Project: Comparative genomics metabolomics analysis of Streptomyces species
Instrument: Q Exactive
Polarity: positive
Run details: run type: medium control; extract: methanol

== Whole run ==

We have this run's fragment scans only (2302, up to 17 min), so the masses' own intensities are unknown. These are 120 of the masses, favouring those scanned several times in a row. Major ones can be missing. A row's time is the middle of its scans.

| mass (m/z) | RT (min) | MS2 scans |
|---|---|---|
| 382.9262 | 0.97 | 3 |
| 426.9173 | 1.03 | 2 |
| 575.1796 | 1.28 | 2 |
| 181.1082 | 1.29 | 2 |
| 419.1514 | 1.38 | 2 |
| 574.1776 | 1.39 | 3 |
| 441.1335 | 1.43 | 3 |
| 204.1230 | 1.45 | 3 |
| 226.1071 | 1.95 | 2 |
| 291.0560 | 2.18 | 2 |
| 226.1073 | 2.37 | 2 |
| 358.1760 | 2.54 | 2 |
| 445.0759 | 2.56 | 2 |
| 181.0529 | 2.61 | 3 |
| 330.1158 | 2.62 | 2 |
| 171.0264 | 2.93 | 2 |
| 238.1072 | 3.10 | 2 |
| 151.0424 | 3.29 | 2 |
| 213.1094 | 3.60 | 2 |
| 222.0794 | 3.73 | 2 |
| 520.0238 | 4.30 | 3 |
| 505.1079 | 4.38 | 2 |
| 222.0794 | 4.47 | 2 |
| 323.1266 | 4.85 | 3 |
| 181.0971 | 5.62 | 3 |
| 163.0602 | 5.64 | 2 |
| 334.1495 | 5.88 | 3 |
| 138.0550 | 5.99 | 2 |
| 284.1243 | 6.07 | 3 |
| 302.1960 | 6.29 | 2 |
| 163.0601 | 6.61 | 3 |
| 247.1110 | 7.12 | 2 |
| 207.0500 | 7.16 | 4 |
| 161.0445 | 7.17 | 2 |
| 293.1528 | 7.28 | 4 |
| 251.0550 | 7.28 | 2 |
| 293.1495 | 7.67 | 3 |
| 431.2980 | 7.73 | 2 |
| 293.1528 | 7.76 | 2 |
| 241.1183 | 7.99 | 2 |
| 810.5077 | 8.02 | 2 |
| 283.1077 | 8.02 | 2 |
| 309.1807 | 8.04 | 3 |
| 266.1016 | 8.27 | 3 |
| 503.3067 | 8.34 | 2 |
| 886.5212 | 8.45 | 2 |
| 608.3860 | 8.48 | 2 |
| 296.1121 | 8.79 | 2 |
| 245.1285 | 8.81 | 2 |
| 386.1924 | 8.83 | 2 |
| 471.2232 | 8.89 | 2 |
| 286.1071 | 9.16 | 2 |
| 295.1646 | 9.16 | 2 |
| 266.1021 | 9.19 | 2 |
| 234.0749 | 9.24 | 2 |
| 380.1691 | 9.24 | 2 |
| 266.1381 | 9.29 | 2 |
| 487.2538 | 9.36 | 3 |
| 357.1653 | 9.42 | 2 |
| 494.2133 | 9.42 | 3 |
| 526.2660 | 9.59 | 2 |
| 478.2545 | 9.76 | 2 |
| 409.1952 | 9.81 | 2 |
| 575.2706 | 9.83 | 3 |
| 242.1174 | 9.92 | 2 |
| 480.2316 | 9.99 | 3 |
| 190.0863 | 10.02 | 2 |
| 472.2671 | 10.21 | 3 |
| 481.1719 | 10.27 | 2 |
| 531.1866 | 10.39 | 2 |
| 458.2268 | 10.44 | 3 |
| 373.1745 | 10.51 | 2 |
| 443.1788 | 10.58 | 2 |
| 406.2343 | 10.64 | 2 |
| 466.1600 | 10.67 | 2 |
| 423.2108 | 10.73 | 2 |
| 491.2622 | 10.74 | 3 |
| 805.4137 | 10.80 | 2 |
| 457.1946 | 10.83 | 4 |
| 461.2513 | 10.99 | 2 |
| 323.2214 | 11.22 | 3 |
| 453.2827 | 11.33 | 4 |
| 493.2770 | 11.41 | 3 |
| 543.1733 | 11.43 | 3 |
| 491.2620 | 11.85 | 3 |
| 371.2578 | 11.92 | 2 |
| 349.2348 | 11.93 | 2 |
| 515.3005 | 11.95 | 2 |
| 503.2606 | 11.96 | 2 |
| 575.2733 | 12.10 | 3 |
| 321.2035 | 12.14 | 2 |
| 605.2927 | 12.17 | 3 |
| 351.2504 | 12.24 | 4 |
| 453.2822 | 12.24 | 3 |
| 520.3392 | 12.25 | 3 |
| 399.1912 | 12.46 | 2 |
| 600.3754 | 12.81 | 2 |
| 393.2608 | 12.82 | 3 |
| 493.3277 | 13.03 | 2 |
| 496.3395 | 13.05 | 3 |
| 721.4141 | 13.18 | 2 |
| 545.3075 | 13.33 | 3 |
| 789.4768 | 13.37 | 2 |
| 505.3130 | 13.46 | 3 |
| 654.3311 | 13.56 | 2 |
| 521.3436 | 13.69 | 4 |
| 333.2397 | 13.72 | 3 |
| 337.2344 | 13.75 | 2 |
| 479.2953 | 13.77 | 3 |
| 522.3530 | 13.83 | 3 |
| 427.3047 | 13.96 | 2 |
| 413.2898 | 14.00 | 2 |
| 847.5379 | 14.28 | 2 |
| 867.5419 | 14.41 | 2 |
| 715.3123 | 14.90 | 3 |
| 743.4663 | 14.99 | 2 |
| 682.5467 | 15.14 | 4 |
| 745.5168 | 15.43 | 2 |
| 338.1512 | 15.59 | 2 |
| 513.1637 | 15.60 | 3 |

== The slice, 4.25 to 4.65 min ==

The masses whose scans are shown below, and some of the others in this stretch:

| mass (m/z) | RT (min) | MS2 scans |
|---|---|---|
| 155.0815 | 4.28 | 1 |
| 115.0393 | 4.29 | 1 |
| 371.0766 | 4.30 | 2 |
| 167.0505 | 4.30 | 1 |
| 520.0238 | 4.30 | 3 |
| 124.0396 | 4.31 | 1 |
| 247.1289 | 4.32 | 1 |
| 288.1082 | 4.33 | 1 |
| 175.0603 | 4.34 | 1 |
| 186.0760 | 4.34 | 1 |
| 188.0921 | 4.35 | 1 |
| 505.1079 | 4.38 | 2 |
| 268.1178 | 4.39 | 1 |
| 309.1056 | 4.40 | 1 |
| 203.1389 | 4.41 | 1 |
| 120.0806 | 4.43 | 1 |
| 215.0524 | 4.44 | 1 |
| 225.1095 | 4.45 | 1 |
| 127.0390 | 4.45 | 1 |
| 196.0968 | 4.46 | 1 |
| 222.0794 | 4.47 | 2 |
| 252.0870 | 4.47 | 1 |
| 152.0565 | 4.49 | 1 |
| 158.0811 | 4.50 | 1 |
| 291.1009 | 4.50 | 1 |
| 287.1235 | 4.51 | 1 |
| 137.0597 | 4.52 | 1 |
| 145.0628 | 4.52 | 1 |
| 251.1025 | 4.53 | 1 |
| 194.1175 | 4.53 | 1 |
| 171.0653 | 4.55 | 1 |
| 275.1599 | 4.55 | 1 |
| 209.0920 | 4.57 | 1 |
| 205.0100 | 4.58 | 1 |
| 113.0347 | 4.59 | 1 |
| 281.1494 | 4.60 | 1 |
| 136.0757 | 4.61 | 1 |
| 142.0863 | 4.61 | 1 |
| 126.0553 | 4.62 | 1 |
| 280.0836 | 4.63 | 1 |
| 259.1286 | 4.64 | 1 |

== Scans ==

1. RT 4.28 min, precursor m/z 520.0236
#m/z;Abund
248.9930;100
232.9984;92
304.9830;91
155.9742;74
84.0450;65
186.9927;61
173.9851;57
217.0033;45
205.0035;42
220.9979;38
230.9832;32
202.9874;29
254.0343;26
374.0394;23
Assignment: Low-mass fragments fit 84.0450 C4H6NO+.

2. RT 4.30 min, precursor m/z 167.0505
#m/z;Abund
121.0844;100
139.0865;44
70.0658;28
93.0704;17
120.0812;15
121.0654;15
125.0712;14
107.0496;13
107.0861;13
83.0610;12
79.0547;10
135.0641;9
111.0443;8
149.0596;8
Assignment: Low-mass fragments fit 120.0812 C8H10N+, 93.0704 C7H9+.

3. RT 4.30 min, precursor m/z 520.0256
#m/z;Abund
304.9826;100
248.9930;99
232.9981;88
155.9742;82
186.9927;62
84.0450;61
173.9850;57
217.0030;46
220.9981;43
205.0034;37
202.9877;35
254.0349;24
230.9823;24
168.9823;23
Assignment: Low-mass fragments fit 84.0450 C4H6NO+.

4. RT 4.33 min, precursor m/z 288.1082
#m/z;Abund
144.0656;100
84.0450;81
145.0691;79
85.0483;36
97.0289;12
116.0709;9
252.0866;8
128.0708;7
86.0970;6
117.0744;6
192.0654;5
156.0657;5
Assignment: Ion formula C12H18NO7+; adduct and structure open.
Fragment ions:
  m/z 84.0450 C4H6NO+
  m/z 86.0970 C5H12N+
  m/z 97.0289 C5H5O2+
  m/z 116.0709 C5H10NO2+
  m/z 128.0708 C6H10NO2+
  m/z 144.0656 C6H10NO3+
  m/z 156.0657 C7H10NO3+
  m/z 192.0654 C10H10NO3+
  m/z 252.0866 C12H14NO5+

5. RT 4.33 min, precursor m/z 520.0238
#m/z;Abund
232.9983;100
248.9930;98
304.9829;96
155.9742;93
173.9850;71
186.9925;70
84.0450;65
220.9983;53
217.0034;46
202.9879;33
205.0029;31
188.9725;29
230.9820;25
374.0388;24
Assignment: Low-mass fragments fit 84.0450 C4H6NO+.

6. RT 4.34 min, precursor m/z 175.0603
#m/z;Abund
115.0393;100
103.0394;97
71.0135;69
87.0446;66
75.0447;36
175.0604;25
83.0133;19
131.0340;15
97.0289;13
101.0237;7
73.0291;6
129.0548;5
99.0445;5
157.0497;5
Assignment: Ion formula C7H11O5+; adduct and structure open.
Fragment ions:
  m/z 71.0135 C3H3O2+
  m/z 73.0291 C3H5O2+
  m/z 75.0447 C3H7O2+
  m/z 83.0133 C4H3O2+
  m/z 87.0446 C4H7O2+
  m/z 97.0289 C5H5O2+
  m/z 99.0445 C5H7O2+
  m/z 101.0237 C4H5O3+
  m/z 103.0394 C4H7O3+
  m/z 115.0393 C5H7O3+
  m/z 129.0548 C6H9O3+
  m/z 131.0340 C5H7O4+
  m/z 157.0497 C7H9O4+
  m/z 175.0604 C7H11O5+ (precursor)

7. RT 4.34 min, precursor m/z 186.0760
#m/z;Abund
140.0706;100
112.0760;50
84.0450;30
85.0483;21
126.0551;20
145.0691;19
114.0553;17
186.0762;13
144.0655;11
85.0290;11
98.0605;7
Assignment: Ion formula C8H12NO4+; adduct and structure open.
Fragment ions:
  m/z 84.0450 C4H6NO+
  m/z 85.0290 C4H5O2+
  m/z 98.0605 C5H8NO+
  m/z 112.0760 C6H10NO+
  m/z 114.0553 C5H8NO2+
  m/z 126.0551 C6H8NO2+
  m/z 140.0706 C7H10NO2+
  m/z 144.0655 C6H10NO3+
  m/z 186.0762 C8H12NO4+ (precursor)

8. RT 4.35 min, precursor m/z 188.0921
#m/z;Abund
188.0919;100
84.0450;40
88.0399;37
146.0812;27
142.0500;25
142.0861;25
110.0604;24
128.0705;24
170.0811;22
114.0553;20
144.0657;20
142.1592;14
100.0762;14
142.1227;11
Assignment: Ion formula C8H14NO4+; adduct and structure open.
Fragment ions:
  m/z 84.0450 C4H6NO+
  m/z 88.0399 C3H6NO2+
  m/z 100.0762 C5H10NO+
  m/z 110.0604 C6H8NO+
  m/z 114.0553 C5H8NO2+
  m/z 128.0705 C6H10NO2+
  m/z 142.0500 C6H8NO3+
  m/z 142.0861 C7H12NO2+
  m/z 144.0657 C6H10NO3+
  m/z 146.0812 C6H12NO3+
  m/z 170.0811 C8H12NO3+
  m/z 188.0919 C8H14NO4+ (precursor)

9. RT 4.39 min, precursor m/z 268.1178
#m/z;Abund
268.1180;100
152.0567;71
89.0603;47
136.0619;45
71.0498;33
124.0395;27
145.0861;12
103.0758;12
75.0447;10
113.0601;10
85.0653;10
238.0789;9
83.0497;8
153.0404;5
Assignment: Tentative composition C13H18NO5+.
Fragment ions:
  m/z 71.0498 C4H7O+
  m/z 75.0447 C3H7O2+
  m/z 83.0497 C5H7O+
  m/z 85.0653 C5H9O+
  m/z 89.0603 C4H9O2+
  m/z 103.0758 C5H11O2+
  m/z 113.0601 C6H9O2+
  m/z 124.0395 C6H6NO2+
  m/z 145.0861 C7H13O3+
  m/z 268.1180 C13H18NO5+ (precursor)

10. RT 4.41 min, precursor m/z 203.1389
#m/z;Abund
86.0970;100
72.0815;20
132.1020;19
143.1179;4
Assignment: Likely formula C9H18N2O3 ([M+H]+, ion C9H19N2O3+). Class: Carboxylic acids and derivatives.
Fragment ions:
  m/z 72.0815 C4H10N+
  m/z 86.0970 C5H12N+
  m/z 132.1020 C6H14NO2+
  m/z 143.1179 C7H15N2O+
Structure candidates for C9H18N2O3 [M+H]+, most likely first:
  Ala-Ile, CCC(C)C(NC(=O)C(C)N)C(=O)O: 0.29
  Leu-ala, CC(C)CC(N)C(=O)NC(C)C(=O)O: 0.09
  Ala-Leu, CC(C)CC(NC(=O)C(C)N)C(=O)O: 0.04
  something else: 0.58

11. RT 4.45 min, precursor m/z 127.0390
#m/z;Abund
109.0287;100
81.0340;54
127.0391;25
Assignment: Ion formula C6H7O3+; adduct and structure open.
Fragment ions:
  m/z 81.0340 C5H5O+
  m/z 109.0287 C6H5O2+
  m/z 127.0391 C6H7O3+ (precursor)

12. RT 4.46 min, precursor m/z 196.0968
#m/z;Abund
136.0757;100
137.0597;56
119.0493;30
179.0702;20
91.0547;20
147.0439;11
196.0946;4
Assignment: C10H13NO3, seen as [M+H]+. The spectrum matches Tyrosine methyl ester, COC(=O)C(N)Cc1ccc(O)cc1 (MSI level 2). Regioisomers cannot be ruled out by MS2.
Fragment ions:
  m/z 91.0547 C7H7+ benzyl/tropylium
  m/z 119.0493 C8H7O+
  m/z 136.0757 C8H10NO+ tyrosine immonium
  m/z 137.0597 C8H9O2+
  m/z 147.0439 C9H7O2+
  m/z 179.0702 C10H11O3+

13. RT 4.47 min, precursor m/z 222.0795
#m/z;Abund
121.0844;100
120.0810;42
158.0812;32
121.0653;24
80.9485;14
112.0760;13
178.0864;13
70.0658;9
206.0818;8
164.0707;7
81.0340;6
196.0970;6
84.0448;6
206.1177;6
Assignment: Tentative composition C8H16NO4S+. The call may need more than this one scan.

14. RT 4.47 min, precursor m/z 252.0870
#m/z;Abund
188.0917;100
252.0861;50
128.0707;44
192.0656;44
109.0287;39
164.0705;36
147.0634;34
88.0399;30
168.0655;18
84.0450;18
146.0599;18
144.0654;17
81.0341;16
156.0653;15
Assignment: Ranked ion formulas (unconfirmed): C12H14NO5+ 0.60. Top candidate: [M+H]+ of C12H13NO5. Under C12H14NO5+: assigned ions: 192.0656 C10H10NO3+, 168.0655 C8H10NO3+, 164.0705 C9H10NO2+, 156.0653 C7H10NO3+, 146.0599 C9H8NO+, 144.0654 C6H10NO3+, 128.0707 C6H10NO2+, 109.0287 C6H5O2+, 88.0399 C3H6NO2+, 84.0450 C4H6NO+, 81.0341 C5H5O+. Losses from the precursor: C2H4O2 to 192.0656.

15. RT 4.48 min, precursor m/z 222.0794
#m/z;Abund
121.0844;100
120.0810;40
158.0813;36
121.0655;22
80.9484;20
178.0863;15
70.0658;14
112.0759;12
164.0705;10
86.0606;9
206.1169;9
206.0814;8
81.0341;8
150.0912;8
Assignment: Tentative composition C8H16NO4S+. The call may need more than this one scan.

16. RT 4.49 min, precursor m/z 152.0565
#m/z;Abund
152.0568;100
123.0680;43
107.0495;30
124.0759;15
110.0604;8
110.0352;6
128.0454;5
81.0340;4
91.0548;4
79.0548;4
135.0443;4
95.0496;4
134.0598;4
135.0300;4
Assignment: Ion formula C5H6N5O+; adduct and structure open.

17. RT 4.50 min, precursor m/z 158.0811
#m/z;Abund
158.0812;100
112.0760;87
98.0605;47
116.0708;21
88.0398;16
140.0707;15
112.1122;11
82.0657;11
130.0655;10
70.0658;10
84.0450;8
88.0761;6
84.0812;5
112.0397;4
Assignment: Ion formula C7H12NO3+; adduct and structure open.
Fragment ions:
  m/z 70.0658 C4H8N+
  m/z 82.0657 C5H8N+
  m/z 84.0450 C4H6NO+
  m/z 84.0812 C5H10N+
  m/z 88.0398 C3H6NO2+
  m/z 88.0761 C4H10NO+
  m/z 98.0605 C5H8NO+
  m/z 112.0397 C5H6NO2+
  m/z 112.0760 C6H10NO+
  m/z 116.0708 C5H10NO2+
  m/z 140.0707 C7H10NO2+
  m/z 158.0812 C7H12NO3+ (precursor)

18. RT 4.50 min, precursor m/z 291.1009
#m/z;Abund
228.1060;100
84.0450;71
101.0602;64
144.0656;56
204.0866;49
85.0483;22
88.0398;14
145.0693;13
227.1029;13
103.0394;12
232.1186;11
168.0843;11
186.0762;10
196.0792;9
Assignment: Tentative composition C11H19N2O5S+.
Fragment ions:
  m/z 84.0450 C4H6NO+
  m/z 88.0398 C3H6NO2+
  m/z 101.0602 C5H9O2+
  m/z 103.0394 C4H7O3+
  m/z 144.0656 C6H10NO3+
  m/z 168.0843 C9H14NS+
  m/z 186.0762 C8H12NO4+
  m/z 196.0792 C10H14NOS+
  m/z 204.0866 C8H14NO5+
  m/z 227.1029 C10H15N2O4+
  m/z 232.1186 C10H18NO5+

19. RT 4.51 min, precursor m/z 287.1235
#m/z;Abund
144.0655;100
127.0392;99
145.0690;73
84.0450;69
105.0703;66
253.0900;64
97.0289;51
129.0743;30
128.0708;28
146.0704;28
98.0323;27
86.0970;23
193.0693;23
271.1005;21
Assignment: Tentative composition C12H19N2O6+.
Fragment ions:
  m/z 84.0450 C4H6NO+
  m/z 86.0970 C5H12N+
  m/z 97.0289 C5H5O2+
  m/z 105.0703 C8H9+
  m/z 127.0392 C6H7O3+
  m/z 128.0708 C6H10NO2+
  m/z 144.0655 C6H10NO3+

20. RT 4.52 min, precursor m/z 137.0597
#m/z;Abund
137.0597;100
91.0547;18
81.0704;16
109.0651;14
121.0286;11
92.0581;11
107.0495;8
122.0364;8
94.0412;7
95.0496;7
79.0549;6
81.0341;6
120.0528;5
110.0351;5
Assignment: Ion formula C8H9O2+; adduct and structure open. Class: Benzene and substituted derivatives. Possibly formed in the source.
Fragment ions:
  m/z 79.0549 C6H7+
  m/z 81.0341 C5H5O+
  m/z 81.0704 C6H9+
  m/z 91.0547 C7H7+
  m/z 94.0412 C6H6O+•
  m/z 95.0496 C6H7O+
  m/z 107.0495 C7H7O+
  m/z 109.0651 C7H9O+
  m/z 121.0286 C7H5O2+
  m/z 122.0364 C7H6O2+•
  m/z 137.0597 C8H9O2+ (precursor)

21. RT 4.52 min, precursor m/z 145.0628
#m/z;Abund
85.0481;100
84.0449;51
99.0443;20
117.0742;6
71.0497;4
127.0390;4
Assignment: Low-mass fragments fit 99.0443 C5H7O2+, 84.0449 C4H6NO+.

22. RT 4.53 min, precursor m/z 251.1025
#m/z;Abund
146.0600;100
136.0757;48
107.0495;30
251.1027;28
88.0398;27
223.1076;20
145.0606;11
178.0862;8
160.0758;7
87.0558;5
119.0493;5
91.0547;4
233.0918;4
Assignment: Ion formula C12H15N2O4+; adduct and structure open.
Fragment ions:
  m/z 87.0558 C3H7N2O+
  m/z 88.0398 C3H6NO2+
  m/z 91.0547 C7H7+
  m/z 107.0495 C7H7O+
  m/z 119.0493 C8H7O+
  m/z 136.0757 C8H10NO+
  m/z 145.0606 C5H9N2O3+
  m/z 146.0600 C9H8NO+
  m/z 160.0758 C10H10NO+
  m/z 178.0862 C10H12NO2+
  m/z 223.1076 C11H15N2O3+
  m/z 233.0918 C12H13N2O3+
  m/z 251.1027 C12H15N2O4+ (precursor)
Structure candidates, most likely first:
  Cyclo-(D-seryl-tyrosyl), O=C1NC(Cc2ccc(O)cc2)C(=O)NC1CO as [M+H]+: 0.08
  Ser-Tyr, NC(CO)C(=O)NC(Cc1ccc(O)cc1)C(=O)O as [M+H-H2O]+: 0.04
  something else: 0.88

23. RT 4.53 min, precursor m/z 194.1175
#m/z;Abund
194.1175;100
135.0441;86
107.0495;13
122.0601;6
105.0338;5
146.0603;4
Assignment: Ion formula C11H16NO2+; adduct and structure open.
Fragment ions:
  m/z 105.0338 C7H5O+
  m/z 107.0495 C7H7O+
  m/z 122.0601 C7H8NO+
  m/z 135.0441 C8H7O2+
  m/z 146.0603 C9H8NO+
  m/z 194.1175 C11H16NO2+ (precursor)

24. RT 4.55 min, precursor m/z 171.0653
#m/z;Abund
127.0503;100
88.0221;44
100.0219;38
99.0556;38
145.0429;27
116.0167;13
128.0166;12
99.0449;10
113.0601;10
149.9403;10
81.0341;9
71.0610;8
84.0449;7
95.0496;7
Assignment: Tentative composition C8H11O4+. Some main peaks are unassigned, so the spectrum may be mixed.

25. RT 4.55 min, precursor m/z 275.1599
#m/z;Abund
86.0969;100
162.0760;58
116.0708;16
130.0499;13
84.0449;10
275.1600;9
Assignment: Likely formula C12H22N2O5 ([M+H]+, ion C12H23N2O5+). Class: Carboxylic acids and derivatives.
Fragment ions:
  m/z 84.0449 C4H6NO+
  m/z 86.0969 C5H12N+
  m/z 116.0708 C5H10NO2+
  m/z 130.0499 C5H8NO3+
  m/z 162.0760 C6H12NO4+
  m/z 275.1600 C12H23N2O5+ (precursor)

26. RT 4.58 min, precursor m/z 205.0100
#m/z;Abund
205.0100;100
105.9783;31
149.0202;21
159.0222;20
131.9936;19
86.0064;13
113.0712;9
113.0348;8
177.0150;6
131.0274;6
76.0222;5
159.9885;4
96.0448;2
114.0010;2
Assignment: Tentative composition C6H9N2O2S2+.
Fragment ions:
  m/z 76.0222 C2H6NS+
  m/z 86.0064 C3H4NS+
  m/z 96.0448 C5H6NO+
  m/z 105.9783 C2H4NS2+
  m/z 113.0348 C4H5N2O2+
  m/z 113.0712 C5H9N2O+
  m/z 114.0010 C4H4NOS+
  m/z 131.0274 C4H7N2OS+
  m/z 131.9936 C4H6NS2+
  m/z 149.0202 C4H9N2S2+
  m/z 159.0222 C5H7N2O2S+
  m/z 159.9885 C5H6NOS2+
  m/z 177.0150 C5H9N2OS2+
  m/z 205.0100 C6H9N2O2S2+ (precursor)

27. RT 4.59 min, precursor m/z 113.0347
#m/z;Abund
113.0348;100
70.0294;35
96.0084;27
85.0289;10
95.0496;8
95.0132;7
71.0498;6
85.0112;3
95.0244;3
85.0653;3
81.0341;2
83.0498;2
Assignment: Likely formula C4H4N2O2 ([M+H]+, ion C4H5N2O2+).
Fragment ions:
  m/z 70.0294 C3H4NO+
  m/z 95.0244 C4H3N2O+
  m/z 96.0084 C4H2NO2+
  m/z 113.0348 C4H5N2O2+ (precursor)
Structure candidates for C4H4N2O2 [M+H]+, most likely first:
  Uracil, O=c1cc[nH]c(=O)[nH]1: 0.38
  something else: 0.62

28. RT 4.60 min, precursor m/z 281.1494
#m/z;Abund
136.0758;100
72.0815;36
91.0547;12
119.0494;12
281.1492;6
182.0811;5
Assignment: Tyrosyl-Valine, C14H20N2O4, [M+H]+, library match (level 2). SMILES CC(C)C(NC(=O)C(N)Cc1ccc(O)cc1)C(=O)O.
Fragment ions:
  m/z 72.0815 C4H10N+ valine immonium
  m/z 91.0547 C7H7+ benzyl/tropylium
  m/z 119.0494 C8H7O+
  m/z 136.0758 C8H10NO+ tyrosine immonium
  m/z 182.0811 C9H12NO3+
  m/z 281.1492 C14H21N2O4+ (precursor)

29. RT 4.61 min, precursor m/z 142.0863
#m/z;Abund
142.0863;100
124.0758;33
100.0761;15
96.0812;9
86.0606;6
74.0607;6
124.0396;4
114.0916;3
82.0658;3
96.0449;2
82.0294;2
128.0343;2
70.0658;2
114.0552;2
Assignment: Ion formula C7H12NO2+; adduct and structure open.
Fragment ions:
  m/z 70.0658 C4H8N+
  m/z 74.0607 C3H8NO+
  m/z 82.0294 C4H4NO+
  m/z 82.0658 C5H8N+
  m/z 86.0606 C4H8NO+
  m/z 96.0449 C5H6NO+
  m/z 96.0812 C6H10N+
  m/z 100.0761 C5H10NO+
  m/z 114.0552 C5H8NO2+
  m/z 114.0916 C6H12NO+
  m/z 124.0758 C7H10NO+
  m/z 142.0863 C7H12NO2+ (precursor)

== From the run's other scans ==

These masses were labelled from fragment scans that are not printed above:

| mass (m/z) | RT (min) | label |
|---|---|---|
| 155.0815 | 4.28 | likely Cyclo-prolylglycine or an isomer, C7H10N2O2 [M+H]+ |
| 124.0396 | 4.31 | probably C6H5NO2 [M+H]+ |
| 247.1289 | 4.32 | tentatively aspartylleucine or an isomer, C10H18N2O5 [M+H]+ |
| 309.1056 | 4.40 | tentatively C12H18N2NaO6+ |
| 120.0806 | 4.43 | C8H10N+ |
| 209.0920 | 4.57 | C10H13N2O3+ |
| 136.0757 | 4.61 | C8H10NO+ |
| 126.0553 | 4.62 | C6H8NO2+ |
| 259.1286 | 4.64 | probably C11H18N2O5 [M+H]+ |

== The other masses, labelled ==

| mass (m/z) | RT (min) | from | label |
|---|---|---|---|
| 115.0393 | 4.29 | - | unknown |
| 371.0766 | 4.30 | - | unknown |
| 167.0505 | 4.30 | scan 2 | unknown |
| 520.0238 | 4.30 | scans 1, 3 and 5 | unknown |
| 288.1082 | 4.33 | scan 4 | C12H18NO7+ |
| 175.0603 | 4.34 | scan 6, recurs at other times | C7H11O5+ (perhaps background, or a peak's tail) |
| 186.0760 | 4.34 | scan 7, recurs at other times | C8H12NO4+ (perhaps background, or a peak's tail) |
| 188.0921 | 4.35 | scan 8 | C8H14NO4+ |
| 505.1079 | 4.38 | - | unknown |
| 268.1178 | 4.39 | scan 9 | tentatively C13H18NO5+ |
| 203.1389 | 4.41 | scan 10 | probably C9H18N2O3 [M+H]+ |
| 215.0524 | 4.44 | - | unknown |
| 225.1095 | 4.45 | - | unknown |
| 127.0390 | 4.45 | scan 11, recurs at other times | C6H7O3+ (perhaps background, or a peak's tail) |
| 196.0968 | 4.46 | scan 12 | putatively Tyrosine methyl ester, C10H13NO3 [M+H]+ |
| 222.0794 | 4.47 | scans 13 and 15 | tentatively C8H16NO4S+ |
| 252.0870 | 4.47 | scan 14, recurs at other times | unknown (perhaps background, or a peak's tail) |
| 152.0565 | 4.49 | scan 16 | probably C5H6N5O+ |
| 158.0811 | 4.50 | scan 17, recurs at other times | C7H12NO3+ (perhaps background, or a peak's tail) |
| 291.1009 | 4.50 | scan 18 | tentatively C11H19N2O5S+ |
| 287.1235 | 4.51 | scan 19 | tentatively C12H19N2O6+ |
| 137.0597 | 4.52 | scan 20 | C8H9O2+ |
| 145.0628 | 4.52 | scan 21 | unknown |
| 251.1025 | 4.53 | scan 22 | C12H15N2O4+ |
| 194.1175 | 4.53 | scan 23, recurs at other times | C11H16NO2+ (perhaps background, or a peak's tail) |
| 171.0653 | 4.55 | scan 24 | tentatively C8H11O4+ (the spectrum may be mixed) |
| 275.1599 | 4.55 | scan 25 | probably C12H22N2O5 [M+H]+ |
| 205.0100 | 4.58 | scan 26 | tentatively C6H9N2O2S2+ |
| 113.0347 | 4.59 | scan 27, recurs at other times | probably C4H4N2O2 [M+H]+ (perhaps background, or a peak's tail) |
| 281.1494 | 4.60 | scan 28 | putatively Tyrosyl-Valine, C14H20N2O4 [M+H]+ |
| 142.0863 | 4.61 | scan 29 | C7H12NO2+ |
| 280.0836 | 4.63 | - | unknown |